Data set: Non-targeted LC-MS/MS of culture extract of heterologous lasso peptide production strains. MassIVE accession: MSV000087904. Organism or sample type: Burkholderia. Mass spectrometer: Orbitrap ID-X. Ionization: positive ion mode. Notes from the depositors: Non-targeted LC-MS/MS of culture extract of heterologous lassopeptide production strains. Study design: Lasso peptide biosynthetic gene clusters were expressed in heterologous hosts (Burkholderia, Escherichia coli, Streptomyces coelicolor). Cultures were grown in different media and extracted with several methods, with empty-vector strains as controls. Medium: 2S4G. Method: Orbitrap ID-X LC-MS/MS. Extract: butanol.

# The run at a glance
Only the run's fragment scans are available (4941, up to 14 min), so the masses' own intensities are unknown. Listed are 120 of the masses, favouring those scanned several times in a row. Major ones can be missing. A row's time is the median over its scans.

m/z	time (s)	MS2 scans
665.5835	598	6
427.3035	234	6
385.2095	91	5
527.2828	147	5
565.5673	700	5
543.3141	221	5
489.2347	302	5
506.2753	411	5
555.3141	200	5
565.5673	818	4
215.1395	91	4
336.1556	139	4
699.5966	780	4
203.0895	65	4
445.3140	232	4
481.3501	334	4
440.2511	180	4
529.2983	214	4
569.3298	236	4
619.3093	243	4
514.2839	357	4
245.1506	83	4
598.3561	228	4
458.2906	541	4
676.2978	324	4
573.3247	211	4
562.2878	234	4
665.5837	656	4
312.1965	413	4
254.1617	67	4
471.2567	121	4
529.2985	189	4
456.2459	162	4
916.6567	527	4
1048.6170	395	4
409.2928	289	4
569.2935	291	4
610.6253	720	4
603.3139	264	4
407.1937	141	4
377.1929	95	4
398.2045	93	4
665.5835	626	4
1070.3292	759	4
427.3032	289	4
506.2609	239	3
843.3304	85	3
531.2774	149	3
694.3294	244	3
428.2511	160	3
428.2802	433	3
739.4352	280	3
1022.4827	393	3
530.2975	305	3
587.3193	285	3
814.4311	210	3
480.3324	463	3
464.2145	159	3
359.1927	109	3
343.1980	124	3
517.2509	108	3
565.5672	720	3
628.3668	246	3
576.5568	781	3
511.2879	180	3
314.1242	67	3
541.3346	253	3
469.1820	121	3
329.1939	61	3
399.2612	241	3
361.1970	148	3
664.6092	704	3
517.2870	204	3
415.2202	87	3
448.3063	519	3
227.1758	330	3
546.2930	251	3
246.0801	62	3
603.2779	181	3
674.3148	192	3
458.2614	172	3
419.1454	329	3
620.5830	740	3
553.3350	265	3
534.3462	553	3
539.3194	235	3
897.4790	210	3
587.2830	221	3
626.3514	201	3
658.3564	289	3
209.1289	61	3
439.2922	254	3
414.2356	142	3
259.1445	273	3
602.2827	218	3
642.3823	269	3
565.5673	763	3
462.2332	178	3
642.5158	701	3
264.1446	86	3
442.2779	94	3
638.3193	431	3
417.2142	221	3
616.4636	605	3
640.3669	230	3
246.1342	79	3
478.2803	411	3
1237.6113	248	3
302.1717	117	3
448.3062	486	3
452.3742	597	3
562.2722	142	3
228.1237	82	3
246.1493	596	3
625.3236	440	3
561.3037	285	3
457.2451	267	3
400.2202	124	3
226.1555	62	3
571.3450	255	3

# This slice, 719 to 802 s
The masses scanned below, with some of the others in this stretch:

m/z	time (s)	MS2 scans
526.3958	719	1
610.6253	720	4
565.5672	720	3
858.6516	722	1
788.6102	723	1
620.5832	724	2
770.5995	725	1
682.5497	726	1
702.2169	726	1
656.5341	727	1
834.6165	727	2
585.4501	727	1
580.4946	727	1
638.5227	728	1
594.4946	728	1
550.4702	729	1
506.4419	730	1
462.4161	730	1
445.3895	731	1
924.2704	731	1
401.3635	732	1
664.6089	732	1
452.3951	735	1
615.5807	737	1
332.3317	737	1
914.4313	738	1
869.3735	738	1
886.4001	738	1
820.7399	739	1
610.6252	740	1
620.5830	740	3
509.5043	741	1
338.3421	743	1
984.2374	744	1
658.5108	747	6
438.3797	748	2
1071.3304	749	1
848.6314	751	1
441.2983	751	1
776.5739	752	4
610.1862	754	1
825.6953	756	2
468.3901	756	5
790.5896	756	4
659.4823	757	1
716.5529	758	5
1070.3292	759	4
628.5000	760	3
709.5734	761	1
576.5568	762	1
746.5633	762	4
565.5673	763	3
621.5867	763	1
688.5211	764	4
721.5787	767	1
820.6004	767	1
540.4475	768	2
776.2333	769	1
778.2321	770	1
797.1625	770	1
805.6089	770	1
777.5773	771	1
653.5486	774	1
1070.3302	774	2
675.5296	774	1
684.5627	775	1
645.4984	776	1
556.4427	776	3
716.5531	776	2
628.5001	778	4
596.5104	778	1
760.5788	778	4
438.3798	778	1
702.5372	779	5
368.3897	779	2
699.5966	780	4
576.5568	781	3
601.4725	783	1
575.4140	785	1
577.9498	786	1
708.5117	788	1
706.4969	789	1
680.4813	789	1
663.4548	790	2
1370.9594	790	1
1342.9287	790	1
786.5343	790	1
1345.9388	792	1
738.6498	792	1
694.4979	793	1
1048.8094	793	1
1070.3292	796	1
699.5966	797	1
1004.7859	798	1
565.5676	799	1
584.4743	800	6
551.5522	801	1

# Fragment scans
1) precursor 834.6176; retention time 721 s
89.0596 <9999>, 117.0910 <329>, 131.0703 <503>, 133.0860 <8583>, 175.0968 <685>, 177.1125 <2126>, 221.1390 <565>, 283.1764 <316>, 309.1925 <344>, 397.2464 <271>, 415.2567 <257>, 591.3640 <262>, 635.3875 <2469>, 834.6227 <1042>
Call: Ion C41H88NO15+, likely [M+NH4]+ of C41H84O15; structure open. Estimated probability 0.72. Likely class: Organooxygen compounds. A better scan would help confirm this.
Candidates for C41H84O15 [M+NH4]+, with the chance of each:
  CCCCCCCCCCCCCOCCOCCOCCOCCOCCOCCOCCOCCOCCOCCOCCOCCOCCOCCO, p=35%
  CC(C)CCCCCCCCCCOCCOCCOCCOCCOCCOCCOCCOCCOCCOCCOCCOCCOCCOCCO, p=3%
  none of these, p=62%
Fragment ions:
  89.0596 C4H9O2+
  131.0703 C6H11O3+
  133.0860 C6H13O3+
  175.0968 C8H15O4+
  177.1125 C8H17O4+
  221.1390 C10H21O5+
  635.3875 C28H59O15+
  834.6227 precursor

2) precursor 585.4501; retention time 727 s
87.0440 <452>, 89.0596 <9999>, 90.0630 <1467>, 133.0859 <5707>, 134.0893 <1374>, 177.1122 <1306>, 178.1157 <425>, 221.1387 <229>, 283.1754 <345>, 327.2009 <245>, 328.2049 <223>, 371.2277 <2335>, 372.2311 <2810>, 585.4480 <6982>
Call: Ion C35H62NaO5+, likely [M+Na]+ of C35H62O5; structure open. Another ion of the same compound would help confirm this. Estimated probability 0.91.
Fragment ions:
  87.0440 C4H7O2+
  585.4480 precursor

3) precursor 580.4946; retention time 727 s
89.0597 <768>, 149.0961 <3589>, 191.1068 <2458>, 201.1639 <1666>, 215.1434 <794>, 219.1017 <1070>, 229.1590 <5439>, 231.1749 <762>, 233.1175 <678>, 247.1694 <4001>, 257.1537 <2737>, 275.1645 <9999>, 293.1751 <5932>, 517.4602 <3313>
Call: Elutes with scan 2, and together they fit one molecule, C35H62O5, as [M+Na]+ there and [M+NH4]+ here. The ion is then C35H66NO5+.
Fragment ions:
  149.0961 C10H13O+
  191.1068 C12H15O2+
  201.1639 C15H21+
  215.1434 C15H19O+
  219.1017 C13H15O3+
  229.1590 C16H21O+
  231.1749 C16H23O+
  233.1175 C14H17O3+
  247.1694 C16H23O2+
  257.1537 C17H21O2+
  275.1645 C17H23O3+
  293.1751 C17H25O4+
  517.4602 C34H61O3+

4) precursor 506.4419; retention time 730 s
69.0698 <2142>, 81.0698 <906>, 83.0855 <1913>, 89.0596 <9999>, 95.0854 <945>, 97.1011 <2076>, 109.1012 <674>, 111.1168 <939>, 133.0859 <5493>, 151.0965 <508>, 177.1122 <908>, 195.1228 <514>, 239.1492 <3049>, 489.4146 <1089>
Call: Ion C28H60NO6+, likely [M+NH4]+ of C28H56O6; structure open. Estimated probability 0.98.
Candidates for C28H56O6 [M+NH4]+, with the chance of each:
  CCCCCCCCC=CCCCCCCCCOCCOCCOCCOCCOCCO, p=49%
  none of these, p=51%
Fragment ions:
  69.0698 C5H9+
  81.0698 C6H9+
  83.0855 C6H11+
  95.0854 C7H11+
  97.1011 C7H13+
  109.1012 C8H13+
  111.1168 C8H15+
  151.0965 C6H15O4+
  195.1228 C8H19O5+
  239.1492 C10H23O6+
  489.4146 C28H57O6+

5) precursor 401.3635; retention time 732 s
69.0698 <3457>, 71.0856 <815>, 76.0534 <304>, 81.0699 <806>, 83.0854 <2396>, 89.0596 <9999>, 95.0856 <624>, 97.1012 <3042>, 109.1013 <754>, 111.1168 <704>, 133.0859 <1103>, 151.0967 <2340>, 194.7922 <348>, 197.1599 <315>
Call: Ion C24H49O4+, likely [M+H]+ of C24H48O4; structure open. Estimated probability 0.98. Likely class: Organooxygen compounds.
Candidates for C24H48O4 [M+H]+, with the chance of each:
  2-[2-[2-[(Z)-octadec-9-enoxy]ethoxy]ethoxy]ethanol, CCCCCCCCC=CCCCCCCCCOCCOCCOCCO, p=47%
  none of these, p=53%
Fragment ions:
  69.0698 C5H9+
  71.0856 C5H11+
  81.0699 C6H9+
  83.0854 C6H11+
  95.0856 C7H11+
  97.1012 C7H13+
  109.1013 C8H13+
  111.1168 C8H15+
  151.0967 C6H15O4+

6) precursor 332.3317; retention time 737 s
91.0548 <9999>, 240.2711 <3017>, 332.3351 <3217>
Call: Benzyl-dimethyl-tetradecylammonium, CCCCCCCCCCCCCC[N+](C)(C)Cc1ccccc1 or a close isomer (C23H42N, [M]+). Estimated probability 0.97. Likely class: Benzene and substituted derivatives.
Fragment ions:
  91.0548 C7H7+
  332.3351 precursor

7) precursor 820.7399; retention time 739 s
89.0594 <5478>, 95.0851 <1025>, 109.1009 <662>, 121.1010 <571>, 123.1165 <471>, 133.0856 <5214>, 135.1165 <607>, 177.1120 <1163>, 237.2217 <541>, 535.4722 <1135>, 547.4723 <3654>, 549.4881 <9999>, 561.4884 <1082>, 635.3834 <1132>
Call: Lipid: TG 48:2 (C51H94O6, [M+NH4]+).
Fragment ions:
  95.0851 C7H11+
  109.1009 C8H13+
  121.1010 C9H13+
  123.1165 C9H15+
  135.1165 C10H15+
  237.2217 C16H29O+
  535.4722 C34H63O4+
  547.4723 C35H63O4+
  549.4881 C35H65O4+
  561.4884 C36H65O4+

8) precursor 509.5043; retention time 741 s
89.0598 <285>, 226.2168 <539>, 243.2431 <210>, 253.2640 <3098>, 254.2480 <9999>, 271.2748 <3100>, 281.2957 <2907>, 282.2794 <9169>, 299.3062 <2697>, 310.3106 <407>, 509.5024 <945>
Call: Ion C32H65N2O2+, likely [M+H]+ of C32H64N2O2; structure open. Estimated probability 0.93. Likely class: Fatty Acyls.
Candidates for C32H64N2O2 [M+H]+, with the chance of each:
  N-[2-(tetradecanoylamino)ethyl]hexadecanamide, CCCCCCCCCCCCCCCC(=O)NCCNC(=O)CCCCCCCCCCCCC, p=50%
  none of these, p=50%
Fragment ions:
  226.2168 C14H28NO+
  253.2640 C16H33N2+
  254.2480 C16H32NO+
  271.2748 C16H35N2O+
  281.2957 C18H37N2+
  282.2794 C18H36NO+
  299.3062 C18H39N2O+
  310.3106 C20H40NO+
  509.5024 precursor

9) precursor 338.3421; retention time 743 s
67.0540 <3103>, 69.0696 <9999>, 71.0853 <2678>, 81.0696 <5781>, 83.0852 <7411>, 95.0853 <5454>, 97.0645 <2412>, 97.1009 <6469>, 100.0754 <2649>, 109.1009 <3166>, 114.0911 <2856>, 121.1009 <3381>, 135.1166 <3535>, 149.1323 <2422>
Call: [M+H]+ of FA 22:1 amide, C22H43NO; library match, given at the level the spectrum supports. (fatty acid amide).
Fragment ions:
  67.0540 C5H7+
  69.0696 C5H9+
  71.0853 C5H11+
  81.0696 C6H9+
  83.0852 C6H11+
  95.0853 C7H11+
  97.0645 C6H9O+
  97.1009 C7H13+
  100.0754 C5H10NO+
  109.1009 C8H13+
  114.0911 C6H12NO+
  121.1009 C9H13+
  135.1166 C10H15+
  149.1323 C11H17+

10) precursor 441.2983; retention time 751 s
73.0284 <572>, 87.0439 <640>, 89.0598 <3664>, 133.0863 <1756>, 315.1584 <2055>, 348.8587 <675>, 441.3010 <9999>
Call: Fragments with one fitting formula: 133.0863 C6H13O3+, 89.0598 C4H9O2+, 87.0439 C4H7O2+, 73.0284 C3H5O2+. No formula scored well. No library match.

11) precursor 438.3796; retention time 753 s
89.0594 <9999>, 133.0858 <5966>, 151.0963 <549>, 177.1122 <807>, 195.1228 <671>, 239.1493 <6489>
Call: Ion C23H52NO6+, likely [M+NH4]+ of C23H48O6; structure open. Estimated probability 0.89. Likely class: Organooxygen compounds.
Candidates for C23H48O6 [M+NH4]+, with the chance of each:
  2-[2-[2-[2-(2-tridecoxyethoxy)ethoxy]ethoxy]ethoxy]ethanol, CCCCCCCCCCCCCOCCOCCOCCOCCOCCO, p=20%
  CCCCCCCCCCCC(C)OCCOCCOCCOCCOCCO (in silico), p=11%
  none of these, p=69%
Fragment ions:
  151.0963 C6H15O4+
  195.1228 C8H19O5+
  239.1493 C10H23O6+

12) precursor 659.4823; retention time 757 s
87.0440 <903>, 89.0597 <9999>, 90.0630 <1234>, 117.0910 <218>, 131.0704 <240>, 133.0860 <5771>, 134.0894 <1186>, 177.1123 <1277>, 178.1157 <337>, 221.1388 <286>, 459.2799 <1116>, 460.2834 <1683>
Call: Fragments with one fitting formula: 133.0860 C6H13O3+, 89.0597 C4H9O2+, 87.0440 C4H7O2+. No formula scored well. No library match.

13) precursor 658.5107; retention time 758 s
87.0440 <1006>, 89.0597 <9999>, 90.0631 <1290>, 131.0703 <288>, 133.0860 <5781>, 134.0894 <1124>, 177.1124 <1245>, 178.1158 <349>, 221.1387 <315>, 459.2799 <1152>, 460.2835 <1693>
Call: Ion C33H72NO11+, likely [M+NH4]+ of C33H68O11; structure open. Estimated probability 0.75. Likely class: Organooxygen compounds.
Candidates for C33H68O11 [M+NH4]+, with the chance of each:
  CCCCCCCCCCCC(C)OCCOCCOCCOCCOCCOCCOCCOCCOCCOCCO, p=21%
  C13-Alcohol-10-ethoxylate, CCCCCCCCCCCCCOCCOCCOCCOCCOCCOCCOCCOCCOCCOCCO, p=17%
  none of these, p=62%
Fragment ions:
  87.0440 C4H7O2+
  89.0597 C4H9O2+
  133.0860 C6H13O3+
  177.1124 C8H17O4+
  459.2799 C20H43O11+

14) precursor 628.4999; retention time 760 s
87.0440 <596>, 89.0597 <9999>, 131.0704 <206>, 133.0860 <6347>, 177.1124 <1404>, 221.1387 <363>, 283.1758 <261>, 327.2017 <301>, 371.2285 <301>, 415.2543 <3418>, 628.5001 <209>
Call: Tentatively CCCCCCCCCCCCCCOCCOCCOCCOCCOCCOCCOCCOCCOCCO or a related isomer (C32H66O10, [M+NH4]+). Estimated probability 0.66. Likely class: Organooxygen compounds.
Fragment ions:
  87.0440 C4H7O2+
  89.0597 C4H9O2+
  133.0860 C6H13O3+
  177.1124 C8H17O4+
  415.2543 C18H39O10+
  628.5001 precursor

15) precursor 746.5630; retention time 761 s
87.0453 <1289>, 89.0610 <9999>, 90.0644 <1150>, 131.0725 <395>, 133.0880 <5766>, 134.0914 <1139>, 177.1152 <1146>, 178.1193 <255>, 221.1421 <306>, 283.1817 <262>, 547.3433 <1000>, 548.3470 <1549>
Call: Best ion formula, uncertain: C37H80NO13+.

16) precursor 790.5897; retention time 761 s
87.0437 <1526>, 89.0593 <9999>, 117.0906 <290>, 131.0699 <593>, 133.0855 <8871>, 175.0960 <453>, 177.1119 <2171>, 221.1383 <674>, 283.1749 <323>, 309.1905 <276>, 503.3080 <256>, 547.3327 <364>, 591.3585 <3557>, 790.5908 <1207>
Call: Ion C39H84NO14+, likely [M+NH4]+ of C39H80O14; structure open. Estimated probability 0.77.
Fragment ions:
  87.0437 C4H7O2+
  89.0593 C4H9O2+
  131.0699 C6H11O3+
  133.0855 C6H13O3+
  175.0960 C8H15O4+
  177.1119 C8H17O4+
  221.1383 C10H21O5+
  591.3585 C26H55O14+
  790.5908 precursor

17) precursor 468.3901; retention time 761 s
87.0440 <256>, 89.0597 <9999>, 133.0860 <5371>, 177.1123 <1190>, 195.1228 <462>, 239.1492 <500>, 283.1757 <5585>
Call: Ion C24H54NO7+, likely [M+NH4]+ of C24H50O7; structure open. Estimated probability 0.84.
Candidates for C24H50O7 [M+NH4]+, with the chance of each:
  Hexaethylene glycol monododecyl ether, CCCCCCCCCCCCOCCOCCOCCOCCOCCOCCO, p=38%
  CCCCCCCCCCC(C)OCCOCCOCCOCCOCCOCCO (in silico), p=5%
  none of these, p=57%
Fragment ions:
  195.1228 C8H19O5+
  239.1492 C10H23O6+
  283.1757 C12H27O7+

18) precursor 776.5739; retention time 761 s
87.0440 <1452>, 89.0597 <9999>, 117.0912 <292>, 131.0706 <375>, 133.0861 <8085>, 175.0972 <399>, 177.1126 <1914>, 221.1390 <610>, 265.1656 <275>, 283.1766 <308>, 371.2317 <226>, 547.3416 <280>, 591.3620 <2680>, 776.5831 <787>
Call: Best ion formula, uncertain: C38H82NO14+. Estimated probability 0.50. Likely class: Organooxygen compounds.
Candidates for C38H78O14 [M+NH4]+, with the chance of each:
  CCCCCCCCCCCCOCCOCCOCCOCCOCCOCCOCCOCCOCCOCCOCCOCCOCCO, p=42%
  none of these, p=58%
Fragment ions:
  87.0440 C4H7O2+
  89.0597 C4H9O2+
  133.0861 C6H13O3+
  177.1126 C8H17O4+
  221.1390 C10H21O5+

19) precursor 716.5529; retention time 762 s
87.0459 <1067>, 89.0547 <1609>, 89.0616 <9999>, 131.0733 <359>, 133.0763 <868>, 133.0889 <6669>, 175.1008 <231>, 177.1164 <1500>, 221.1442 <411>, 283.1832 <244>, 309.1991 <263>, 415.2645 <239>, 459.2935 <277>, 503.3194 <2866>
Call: Best ion formula, uncertain: C36H78NO12+. A better scan would help confirm this. Some main peaks are unassigned, so the spectrum may be mixed.

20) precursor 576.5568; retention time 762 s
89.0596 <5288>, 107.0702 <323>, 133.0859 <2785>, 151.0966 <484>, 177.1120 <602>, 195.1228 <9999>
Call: Ion C34H74NO5+, likely [M+NH4]+ of C34H70O5; structure open. Estimated probability 0.87.
Candidates for C34H70O5 [M+NH4]+, with the chance of each:
  CCCCCCCCCCCCCCCCCCCCCCCCCCOCCOCCOCCOCCO (in silico), p=17%
  CCCCCCCCCCCCCOCCOCCOCCOCCOCCCCCCCCCCCCC, p=7%
  none of these, p=76%
Fragment ions:
  151.0966 C6H15O4+
  195.1228 C8H19O5+

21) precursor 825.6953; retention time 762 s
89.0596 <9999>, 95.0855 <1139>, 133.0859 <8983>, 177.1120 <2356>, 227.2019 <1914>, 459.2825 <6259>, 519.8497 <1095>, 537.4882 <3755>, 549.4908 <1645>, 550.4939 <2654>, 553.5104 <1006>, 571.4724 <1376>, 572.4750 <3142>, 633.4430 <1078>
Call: Ion C51H94NaO6+, likely [M+Na]+ of C51H94O6; structure open. Estimated probability 0.89. Likely class: Glycerolipids. A better scan would help confirm this.
Fragment ions:
  95.0855 C7H11+
  537.4882 C34H65O4+
  571.4724 C37H63O4+

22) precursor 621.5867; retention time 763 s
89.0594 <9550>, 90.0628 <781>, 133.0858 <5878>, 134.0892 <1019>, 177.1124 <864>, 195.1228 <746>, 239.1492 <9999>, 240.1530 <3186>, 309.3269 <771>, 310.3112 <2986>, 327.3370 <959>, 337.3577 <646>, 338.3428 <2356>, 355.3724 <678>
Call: Fragments with one fitting formula: 133.0858 C6H13O3+, 89.0594 C4H9O2+. No formula scored well. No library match.

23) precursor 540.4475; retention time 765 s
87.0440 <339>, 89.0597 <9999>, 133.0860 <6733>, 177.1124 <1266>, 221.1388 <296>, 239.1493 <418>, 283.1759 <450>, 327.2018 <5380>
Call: Tentatively CCCCCCCCCCCCCCOCCOCCOCCOCCOCCOCCOCCO or a related isomer (C28H58O8, [M+NH4]+). Estimated probability 0.61. Likely class: Organooxygen compounds.
Fragment ions:
  239.1493 C10H23O6+
  283.1759 C12H27O7+
  327.2018 C14H31O8+

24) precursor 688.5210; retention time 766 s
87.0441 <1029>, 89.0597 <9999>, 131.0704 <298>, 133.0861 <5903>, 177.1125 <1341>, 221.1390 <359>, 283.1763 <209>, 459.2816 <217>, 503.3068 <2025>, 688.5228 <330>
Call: Level 3: related to the [M+NH4]+ ion of Polidocanol, CCCCCCCCCCCCOCCOCCOCCOCCOCCOCCOCCOCCOCCO, with +C4H8O2 (+88.0524 Da). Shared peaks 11, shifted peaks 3. Likely C34H70O12, observed as [M+NH4]+. The link is tentative.
Fragment ions:
  87.0441 C4H7O2+
  89.0597 C4H9O2+
  131.0704 C6H11O3+
  133.0861 C6H13O3+
  177.1125 C8H17O4+
  221.1390 C10H21O5+
  283.1763 C12H27O7+
  459.2816 C20H43O11+
  503.3068 C22H47O12+
  688.5228 precursor

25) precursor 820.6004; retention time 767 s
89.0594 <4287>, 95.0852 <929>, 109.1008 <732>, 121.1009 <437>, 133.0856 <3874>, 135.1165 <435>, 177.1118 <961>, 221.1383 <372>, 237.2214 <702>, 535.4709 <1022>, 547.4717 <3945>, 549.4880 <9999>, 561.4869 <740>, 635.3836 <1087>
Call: Fragments with one fitting formula: 109.1008 C8H13+, 95.0852 C7H11+, 89.0594 C4H9O2+. No formula scored well. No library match.

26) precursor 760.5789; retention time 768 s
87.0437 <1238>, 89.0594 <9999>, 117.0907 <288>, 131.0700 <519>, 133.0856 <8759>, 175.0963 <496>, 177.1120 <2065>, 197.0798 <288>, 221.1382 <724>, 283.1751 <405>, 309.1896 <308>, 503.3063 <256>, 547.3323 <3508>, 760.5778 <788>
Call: Ion C38H82NO13+, likely [M+NH4]+ of C38H78O13; structure open. Estimated probability 0.81. Likely class: Organooxygen compounds.
Candidates for C38H78O13 [M+NH4]+, with the chance of each:
  CCCCCCCCCCCCCCOCCOCCOCCOCCOCCOCCOCCOCCOCCOCCOCCOCCO, p=36%
  CCCCCCCCCCCCC(C)OCCOCCOCCOCCOCCOCCOCCOCCOCCOCCOCCOCCO (in silico), p=3%
  none of these, p=61%
Fragment ions:
  87.0437 C4H7O2+
  89.0594 C4H9O2+
  131.0700 C6H11O3+
  133.0856 C6H13O3+
  175.0963 C8H15O4+
  177.1120 C8H17O4+
  221.1382 C10H21O5+
  283.1751 C12H27O7+
  547.3323 C24H51O13+
  760.5778 precursor

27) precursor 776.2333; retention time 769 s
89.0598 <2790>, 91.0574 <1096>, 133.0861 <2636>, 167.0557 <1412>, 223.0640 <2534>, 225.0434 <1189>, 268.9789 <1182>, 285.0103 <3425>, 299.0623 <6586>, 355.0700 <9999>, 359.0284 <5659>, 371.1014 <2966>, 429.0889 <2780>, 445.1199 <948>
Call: Likely siloxane background ion. Estimated probability 0.95.

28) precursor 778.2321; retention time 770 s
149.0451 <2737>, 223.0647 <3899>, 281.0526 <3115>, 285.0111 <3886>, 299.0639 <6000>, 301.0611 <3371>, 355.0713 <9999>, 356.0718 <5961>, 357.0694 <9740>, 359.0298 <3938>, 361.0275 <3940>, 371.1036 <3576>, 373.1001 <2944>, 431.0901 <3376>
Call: No formula scored well. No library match.

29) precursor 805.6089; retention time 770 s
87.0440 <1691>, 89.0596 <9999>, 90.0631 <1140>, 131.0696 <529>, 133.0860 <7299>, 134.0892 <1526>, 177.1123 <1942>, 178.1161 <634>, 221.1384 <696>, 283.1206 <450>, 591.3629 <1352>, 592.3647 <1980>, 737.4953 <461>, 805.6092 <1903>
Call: Fragments with one fitting formula: 133.0860 C6H13O3+, 89.0596 C4H9O2+, 87.0440 C4H7O2+. No formula scored well. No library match.

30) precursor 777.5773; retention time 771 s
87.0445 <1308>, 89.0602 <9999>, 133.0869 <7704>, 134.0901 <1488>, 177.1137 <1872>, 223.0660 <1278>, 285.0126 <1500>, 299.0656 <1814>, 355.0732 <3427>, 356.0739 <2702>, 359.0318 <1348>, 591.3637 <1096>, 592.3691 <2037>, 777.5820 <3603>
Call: Fragments with one fitting formula: 89.0602 C4H9O2+, 87.0445 C4H7O2+. No formula scored well. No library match.

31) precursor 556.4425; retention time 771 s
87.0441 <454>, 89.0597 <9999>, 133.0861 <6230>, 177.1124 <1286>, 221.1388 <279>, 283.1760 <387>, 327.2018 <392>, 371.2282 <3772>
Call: [M+NH4]+ of C28H58O9; probably Octaethylene glycol monododecyl ether, CCCCCCCCCCCCOCCOCCOCCOCCOCCOCCOCCOCCO or a near isomer. Estimated probability 0.71. Likely class: Organooxygen compounds.
Fragment ions:
  87.0441 C4H7O2+
  89.0597 C4H9O2+
  133.0861 C6H13O3+
  177.1124 C8H17O4+
  371.2282 C16H35O9+

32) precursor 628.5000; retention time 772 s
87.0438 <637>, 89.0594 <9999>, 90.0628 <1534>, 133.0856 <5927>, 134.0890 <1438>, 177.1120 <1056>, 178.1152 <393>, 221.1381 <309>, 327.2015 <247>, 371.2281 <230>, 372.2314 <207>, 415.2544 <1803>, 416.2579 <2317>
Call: Ion C32H70NO10+, likely [M+NH4]+ of C32H66O10; structure open. Estimated probability 0.80. Likely class: Organooxygen compounds.
Candidates for C32H66O10 [M+NH4]+, with the chance of each:
  CCCCCCCCCCCCCCOCCOCCOCCOCCOCCOCCOCCOCCOCCO, p=29%
  CCCCCCCCCCCCC(C)OCCOCCOCCOCCOCCOCCOCCOCCOCCO (in silico), p=4%
  none of these, p=67%
Fragment ions:
  87.0438 C4H7O2+
  89.0594 C4H9O2+
  133.0856 C6H13O3+
  177.1120 C8H17O4+
  415.2544 C18H39O10+

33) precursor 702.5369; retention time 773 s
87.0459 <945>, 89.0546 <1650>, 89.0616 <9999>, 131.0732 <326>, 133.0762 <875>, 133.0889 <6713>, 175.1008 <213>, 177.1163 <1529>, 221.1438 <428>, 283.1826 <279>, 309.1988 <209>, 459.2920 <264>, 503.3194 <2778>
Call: Best ion formula, uncertain: C35H76NO12+. Some main peaks are unassigned, so the spectrum may be mixed.

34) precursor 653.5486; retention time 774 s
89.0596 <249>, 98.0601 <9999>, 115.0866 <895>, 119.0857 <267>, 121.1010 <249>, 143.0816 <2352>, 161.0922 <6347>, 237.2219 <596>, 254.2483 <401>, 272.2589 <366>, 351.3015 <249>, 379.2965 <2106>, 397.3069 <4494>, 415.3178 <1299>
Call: Fragments with one fitting formula: 161.0922 C6H13N2O3+, 143.0816 C6H11N2O2+, 115.0866 C5H11N2O+, 98.0601 C5H8NO+. Candidate ion formulas, none certain: C38H73N2O6+ 0.12. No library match.

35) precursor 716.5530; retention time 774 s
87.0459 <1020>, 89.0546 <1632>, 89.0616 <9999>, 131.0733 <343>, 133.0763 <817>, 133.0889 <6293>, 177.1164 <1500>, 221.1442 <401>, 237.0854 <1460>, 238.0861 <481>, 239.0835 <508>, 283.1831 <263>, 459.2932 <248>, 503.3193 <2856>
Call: Best ion formula, uncertain: C36H78NO12+. A better scan would help confirm this. Some main peaks are unassigned, so the spectrum may be mixed.

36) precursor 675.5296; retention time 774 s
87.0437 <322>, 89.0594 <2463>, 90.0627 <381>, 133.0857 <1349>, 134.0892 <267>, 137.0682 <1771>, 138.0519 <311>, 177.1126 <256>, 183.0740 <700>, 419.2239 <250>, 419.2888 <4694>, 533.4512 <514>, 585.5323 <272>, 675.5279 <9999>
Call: Fragments with one fitting formula: 133.0857 C6H13O3+, 89.0594 C4H9O2+, 87.0437 C4H7O2+. No formula scored well. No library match.

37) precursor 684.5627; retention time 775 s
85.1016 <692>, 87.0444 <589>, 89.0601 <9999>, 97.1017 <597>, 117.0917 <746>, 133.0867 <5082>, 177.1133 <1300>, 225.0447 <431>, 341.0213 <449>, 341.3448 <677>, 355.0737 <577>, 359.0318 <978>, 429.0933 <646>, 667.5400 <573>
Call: Tentatively CCCCCCCCCCCCCCCCCCOCCOCCOCCOCCOCCOCCOCCOCCOCCO or a related isomer (C36H74O10, [M+NH4]+). Estimated probability 0.51. Likely class: Organooxygen compounds.
Candidates for C36H74O10 [M+NH4]+, with the chance of each:
  CCCCCCCCCCCCCCCCCCOCCOCCOCCOCCOCCOCCOCCOCCOCCO, p=37%
  none of these, p=63%
Fragment ions:
  85.1016 C6H13+
  87.0444 C4H7O2+
  97.1017 C7H13+
  117.0917 C6H13O2+

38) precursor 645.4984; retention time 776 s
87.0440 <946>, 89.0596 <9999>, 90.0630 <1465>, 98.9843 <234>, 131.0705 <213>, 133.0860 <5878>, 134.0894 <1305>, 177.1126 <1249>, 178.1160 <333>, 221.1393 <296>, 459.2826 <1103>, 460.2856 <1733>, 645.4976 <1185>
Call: Ion C32H70NO11+, likely [M+NH4]+ of C32H66O11; structure open. Estimated probability 0.84. Likely class: Organooxygen compounds. The selected precursor is its M+1 isotope peak.

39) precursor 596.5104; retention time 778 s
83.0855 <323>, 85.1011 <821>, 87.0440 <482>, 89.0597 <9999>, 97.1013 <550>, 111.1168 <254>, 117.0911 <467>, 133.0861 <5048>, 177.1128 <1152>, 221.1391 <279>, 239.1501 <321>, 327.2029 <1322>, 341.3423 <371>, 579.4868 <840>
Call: Ion C32H70NO8+, likely [M+NH4]+ of C32H66O8; structure open. Estimated probability 0.96. Likely class: Organooxygen compounds.
Candidates for C32H66O8 [M+NH4]+, with the chance of each:
  CCCCCCCCCCCCCCCCCCOCCOCCOCCOCCOCCOCCOCCO, p=51%
  none of these, p=49%
Fragment ions:
  85.1011 C6H13+
  87.0440 C4H7O2+
  97.1013 C7H13+
  117.0911 C6H13O2+

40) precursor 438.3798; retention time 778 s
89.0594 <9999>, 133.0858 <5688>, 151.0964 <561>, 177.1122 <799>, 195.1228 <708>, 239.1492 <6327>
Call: Ion C23H52NO6+, likely [M+NH4]+ of C23H48O6; structure open. Estimated probability 0.89. Likely class: Organooxygen compounds.
Candidates for C23H48O6 [M+NH4]+, with the chance of each:
  2-[2-[2-[2-(2-tridecoxyethoxy)ethoxy]ethoxy]ethoxy]ethanol, CCCCCCCCCCCCCOCCOCCOCCOCCOCCO, p=20%
  CCCCCCCCCCCC(C)OCCOCCOCCOCCOCCO (in silico), p=11%
  none of these, p=69%
Fragment ions:
  151.0964 C6H15O4+
  195.1228 C8H19O5+
  239.1492 C10H23O6+

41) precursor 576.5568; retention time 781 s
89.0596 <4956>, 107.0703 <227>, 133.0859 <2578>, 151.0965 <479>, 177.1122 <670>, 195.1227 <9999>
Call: Ion C34H74NO5+, likely [M+NH4]+ of C34H70O5; structure open. Estimated probability 0.87.
Candidates for C34H70O5 [M+NH4]+, with the chance of each:
  CCCCCCCCCCCCCCCCCCCCCCCCCCOCCOCCOCCOCCO (in silico), p=17%
  CCCCCCCCCCCCCOCCOCCOCCOCCOCCCCCCCCCCCCC, p=7%
  none of these, p=76%
Fragment ions:
  151.0965 C6H15O4+
  195.1227 C8H19O5+

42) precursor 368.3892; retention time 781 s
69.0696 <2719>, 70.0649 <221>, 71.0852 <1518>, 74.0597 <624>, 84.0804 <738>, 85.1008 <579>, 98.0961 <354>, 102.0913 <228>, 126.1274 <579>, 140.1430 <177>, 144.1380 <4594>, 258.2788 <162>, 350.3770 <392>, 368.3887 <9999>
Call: Ion C24H50NO+, likely [M+H]+ of C24H49NO; structure open. Estimated probability 0.74.
Fragment ions:
  69.0696 C5H9+
  70.0649 C4H8N+
  71.0852 C5H11+
  74.0597 C3H8NO+
  84.0804 C5H10N+
  85.1008 C6H13+
  98.0961 C6H12N+
  102.0913 C5H12NO+
  126.1274 C8H16N+
  144.1380 C8H18NO+
  350.3770 C24H48N+
  368.3887 precursor

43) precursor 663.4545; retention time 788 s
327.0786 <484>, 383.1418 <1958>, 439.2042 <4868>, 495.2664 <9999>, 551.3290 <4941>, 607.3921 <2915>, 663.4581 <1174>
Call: [M+H]+ of Tris(2,4-di-tert-butylphenyl)phosphate (C42H63O4P); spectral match. c1c(C(C)(C)C)ccc(OP(=O)(Oc2ccc(C(C)(C)C)cc2C(C)(C)C)Oc2ccc(C(C)(C)C)cc2C(C)(C)C)c1C(C)(C)C.
Fragment ions:
  383.1418 C22H24O4P+
  439.2042 C26H32O4P+
  495.2664 C30H40O4P+
  551.3290 C34H48O4P+
  607.3921 C38H56O4P+
  663.4581 precursor

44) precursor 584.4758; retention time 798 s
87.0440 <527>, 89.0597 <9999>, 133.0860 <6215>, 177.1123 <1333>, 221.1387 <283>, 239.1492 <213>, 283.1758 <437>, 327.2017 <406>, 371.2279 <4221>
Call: Ion C30H66NO9+, likely [M+NH4]+ of C30H62O9; structure open. Estimated probability 0.96.
Candidates for C30H62O9 [M+NH4]+, with the chance of each:
  CCCCCCCCCCCCCCOCCOCCOCCOCCOCCOCCOCCOCCO, p=56%
  none of these, p=44%
Fragment ions:
  87.0440 C4H7O2+
  89.0597 C4H9O2+
  133.0860 C6H13O3+
  177.1123 C8H17O4+
  283.1758 C12H27O7+
  327.2017 C14H31O8+
  371.2279 C16H35O9+

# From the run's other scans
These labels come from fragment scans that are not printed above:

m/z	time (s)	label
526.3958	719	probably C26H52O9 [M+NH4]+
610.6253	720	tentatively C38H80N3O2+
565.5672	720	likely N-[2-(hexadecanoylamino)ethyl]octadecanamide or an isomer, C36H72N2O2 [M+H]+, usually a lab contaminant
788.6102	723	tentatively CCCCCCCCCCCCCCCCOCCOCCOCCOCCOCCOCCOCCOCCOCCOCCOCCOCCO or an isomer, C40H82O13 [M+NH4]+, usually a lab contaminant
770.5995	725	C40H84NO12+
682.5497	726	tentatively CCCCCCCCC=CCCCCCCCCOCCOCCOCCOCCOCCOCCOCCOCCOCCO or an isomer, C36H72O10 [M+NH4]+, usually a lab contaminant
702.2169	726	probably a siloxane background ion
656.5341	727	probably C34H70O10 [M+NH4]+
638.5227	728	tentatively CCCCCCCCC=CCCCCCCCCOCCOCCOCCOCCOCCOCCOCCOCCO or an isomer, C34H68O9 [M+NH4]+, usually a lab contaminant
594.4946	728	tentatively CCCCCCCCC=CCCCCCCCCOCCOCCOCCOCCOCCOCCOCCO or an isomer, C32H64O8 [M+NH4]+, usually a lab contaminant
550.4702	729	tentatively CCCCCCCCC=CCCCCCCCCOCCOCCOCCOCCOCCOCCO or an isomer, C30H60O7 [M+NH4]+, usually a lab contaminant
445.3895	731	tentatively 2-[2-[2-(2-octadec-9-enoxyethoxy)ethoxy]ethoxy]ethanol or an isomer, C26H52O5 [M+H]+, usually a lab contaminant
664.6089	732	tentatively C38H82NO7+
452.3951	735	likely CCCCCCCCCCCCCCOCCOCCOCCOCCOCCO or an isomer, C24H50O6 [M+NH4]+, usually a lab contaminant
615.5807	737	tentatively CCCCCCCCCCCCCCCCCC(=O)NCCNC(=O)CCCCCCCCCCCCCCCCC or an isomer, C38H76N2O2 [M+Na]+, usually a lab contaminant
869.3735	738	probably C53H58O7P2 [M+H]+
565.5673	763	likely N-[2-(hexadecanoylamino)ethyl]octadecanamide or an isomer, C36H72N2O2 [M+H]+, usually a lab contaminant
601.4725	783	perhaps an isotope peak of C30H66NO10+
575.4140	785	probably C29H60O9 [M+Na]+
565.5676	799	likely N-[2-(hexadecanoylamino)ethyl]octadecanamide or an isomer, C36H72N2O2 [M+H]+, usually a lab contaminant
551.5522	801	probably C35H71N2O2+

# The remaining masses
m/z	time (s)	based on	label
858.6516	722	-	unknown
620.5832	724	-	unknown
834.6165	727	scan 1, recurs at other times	probably C41H84O15 [M+NH4]+ (perhaps background, or a peak's tail)
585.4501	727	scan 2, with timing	probably [M+Na]+ of the molecule that gives 580.4946 (C35H62O5)
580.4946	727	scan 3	probably C35H62O5 [M+NH4]+
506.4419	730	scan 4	probably C28H56O6 [M+NH4]+
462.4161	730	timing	probably [M+NH4]+ of the molecule that gives 445.3895 (C26H52O5), usually a lab contaminant
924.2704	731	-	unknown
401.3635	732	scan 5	probably C24H48O4 [M+H]+
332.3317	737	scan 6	Benzyl-dimethyl-tetradecylammonium or an isomer, C23H42N [M]+, usually a lab contaminant
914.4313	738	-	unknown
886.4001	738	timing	probably [M+NH4]+ of the molecule that gives 869.3735 (C53H58O7P2)
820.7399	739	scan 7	TG 48:2, C51H94O6 [M+NH4]+
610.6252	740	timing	probably [M+NH4]+ of the molecule that gives 615.5807 (C38H76N2O2), usually a lab contaminant
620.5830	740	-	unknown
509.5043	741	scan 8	probably C32H64N2O2 [M+H]+
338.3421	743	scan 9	putatively FA 22:1 amide, C22H43NO [M+H]+, usually a lab contaminant
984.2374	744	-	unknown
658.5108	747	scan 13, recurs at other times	probably C33H68O11 [M+NH4]+ (perhaps background, or a peak's tail)
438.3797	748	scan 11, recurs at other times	probably C23H48O6 [M+NH4]+ (perhaps background, or a peak's tail)
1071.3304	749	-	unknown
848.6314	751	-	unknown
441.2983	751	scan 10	unknown
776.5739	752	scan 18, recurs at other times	tentatively C38H82NO14+ (perhaps background, or a peak's tail)
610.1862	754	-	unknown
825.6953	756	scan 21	probably C51H94O6 [M+Na]+
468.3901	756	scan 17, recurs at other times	probably C24H50O7 [M+NH4]+ (perhaps background, or a peak's tail)
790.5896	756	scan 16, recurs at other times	probably C39H80O14 [M+NH4]+ (perhaps background, or a peak's tail)
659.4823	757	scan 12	unknown
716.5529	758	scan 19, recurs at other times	tentatively C36H78NO12+ (the spectrum may be mixed) (perhaps background, or a peak's tail)
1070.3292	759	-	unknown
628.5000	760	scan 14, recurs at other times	tentatively CCCCCCCCCCCCCCOCCOCCOCCOCCOCCOCCOCCOCCOCCO or an isomer, C32H66O10 [M+NH4]+, usually a lab contaminant (perhaps background, or a peak's tail)
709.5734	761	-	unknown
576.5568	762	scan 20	probably C34H70O5 [M+NH4]+
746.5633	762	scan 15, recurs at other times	tentatively C37H80NO13+ (perhaps background, or a peak's tail)
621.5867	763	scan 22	unknown
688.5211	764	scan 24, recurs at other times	probably C34H70O12 [M+NH4]+ (perhaps background, or a peak's tail)
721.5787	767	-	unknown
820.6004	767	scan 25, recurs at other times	unknown (perhaps background, or a peak's tail)
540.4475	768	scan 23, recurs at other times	tentatively CCCCCCCCCCCCCCOCCOCCOCCOCCOCCOCCOCCO or an isomer, C28H58O8 [M+NH4]+, usually a lab contaminant (perhaps background, or a peak's tail)
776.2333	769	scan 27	probably a siloxane background ion
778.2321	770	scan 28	unknown
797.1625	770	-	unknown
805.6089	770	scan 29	unknown
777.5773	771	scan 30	unknown
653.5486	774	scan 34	unknown
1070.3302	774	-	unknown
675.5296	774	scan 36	unknown
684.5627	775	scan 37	tentatively CCCCCCCCCCCCCCCCCCOCCOCCOCCOCCOCCOCCOCCOCCOCCO or an isomer, C36H74O10 [M+NH4]+, usually a lab contaminant
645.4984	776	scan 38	perhaps an isotope peak of C32H70NO11+
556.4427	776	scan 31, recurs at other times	likely Octaethylene glycol monododecyl ether or an isomer, C28H58O9 [M+NH4]+, usually a lab contaminant (perhaps background, or a peak's tail)
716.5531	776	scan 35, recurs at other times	tentatively C36H78NO12+ (the spectrum may be mixed) (perhaps background, or a peak's tail)
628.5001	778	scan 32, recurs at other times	probably C32H66O10 [M+NH4]+ (perhaps background, or a peak's tail)
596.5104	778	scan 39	probably C32H66O8 [M+NH4]+
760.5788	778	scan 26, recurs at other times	probably C38H78O13 [M+NH4]+ (perhaps background, or a peak's tail)
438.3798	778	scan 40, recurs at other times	probably C23H48O6 [M+NH4]+ (perhaps background, or a peak's tail)
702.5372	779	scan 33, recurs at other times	tentatively C35H76NO12+ (the spectrum may be mixed) (perhaps background, or a peak's tail)
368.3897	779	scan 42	probably C24H49NO [M+H]+
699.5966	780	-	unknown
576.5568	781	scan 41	probably C34H70O5 [M+NH4]+
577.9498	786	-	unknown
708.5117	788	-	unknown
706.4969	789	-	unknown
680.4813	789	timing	probably [M+NH4]+ of the molecule that gives 663.4548 (putatively Tris(2,4-di-tert-butylphenyl)phosphate), usually a lab contaminant
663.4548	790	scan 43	putatively Tris(2,4-di-tert-butylphenyl)phosphate, C42H63O4P [M+H]+, usually a lab contaminant
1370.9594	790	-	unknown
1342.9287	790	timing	probably [2M+NH4]+ of the molecule that gives 663.4548 (putatively Tris(2,4-di-tert-butylphenyl)phosphate), usually a lab contaminant
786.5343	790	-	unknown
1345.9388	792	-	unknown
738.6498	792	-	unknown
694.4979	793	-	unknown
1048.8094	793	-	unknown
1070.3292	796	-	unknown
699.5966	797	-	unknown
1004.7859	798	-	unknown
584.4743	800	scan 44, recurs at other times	probably C30H62O9 [M+NH4]+ (perhaps background, or a peak's tail)

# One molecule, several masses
- At 727 s, 2 masses probably come from one molecule, C35H62O5: 580.4946 [M+NH4]+ and 585.4501 [M+Na]+.
- At 731 s, 2 masses probably come from one molecule, tentatively 2-[2-[2-(2-octadec-9-enoxyethoxy)ethoxy]ethoxy]ethanol or an isomer (C26H52O5), usually a lab contaminant: 445.3895 [M+H]+ and 462.4161 [M+NH4]+.
- At 737 s, 2 masses probably come from one molecule, tentatively CCCCCCCCCCCCCCCCCC(=O)NCCNC(=O)CCCCCCCCCCCCCCCCC or an isomer (C38H76N2O2), usually a lab contaminant: 615.5807 [M+Na]+ and 610.6252 [M+NH4]+.
- At 738 s, 2 masses probably come from one molecule, C53H58O7P2: 869.3735 [M+H]+ and 886.4001 [M+NH4]+.
- At 790 s, 3 masses probably come from one molecule, putatively Tris(2,4-di-tert-butylphenyl)phosphate (C42H63O4P), usually a lab contaminant: 663.4548 [M+H]+, 680.4813 [M+NH4]+ and 1342.9287 [2M+NH4]+.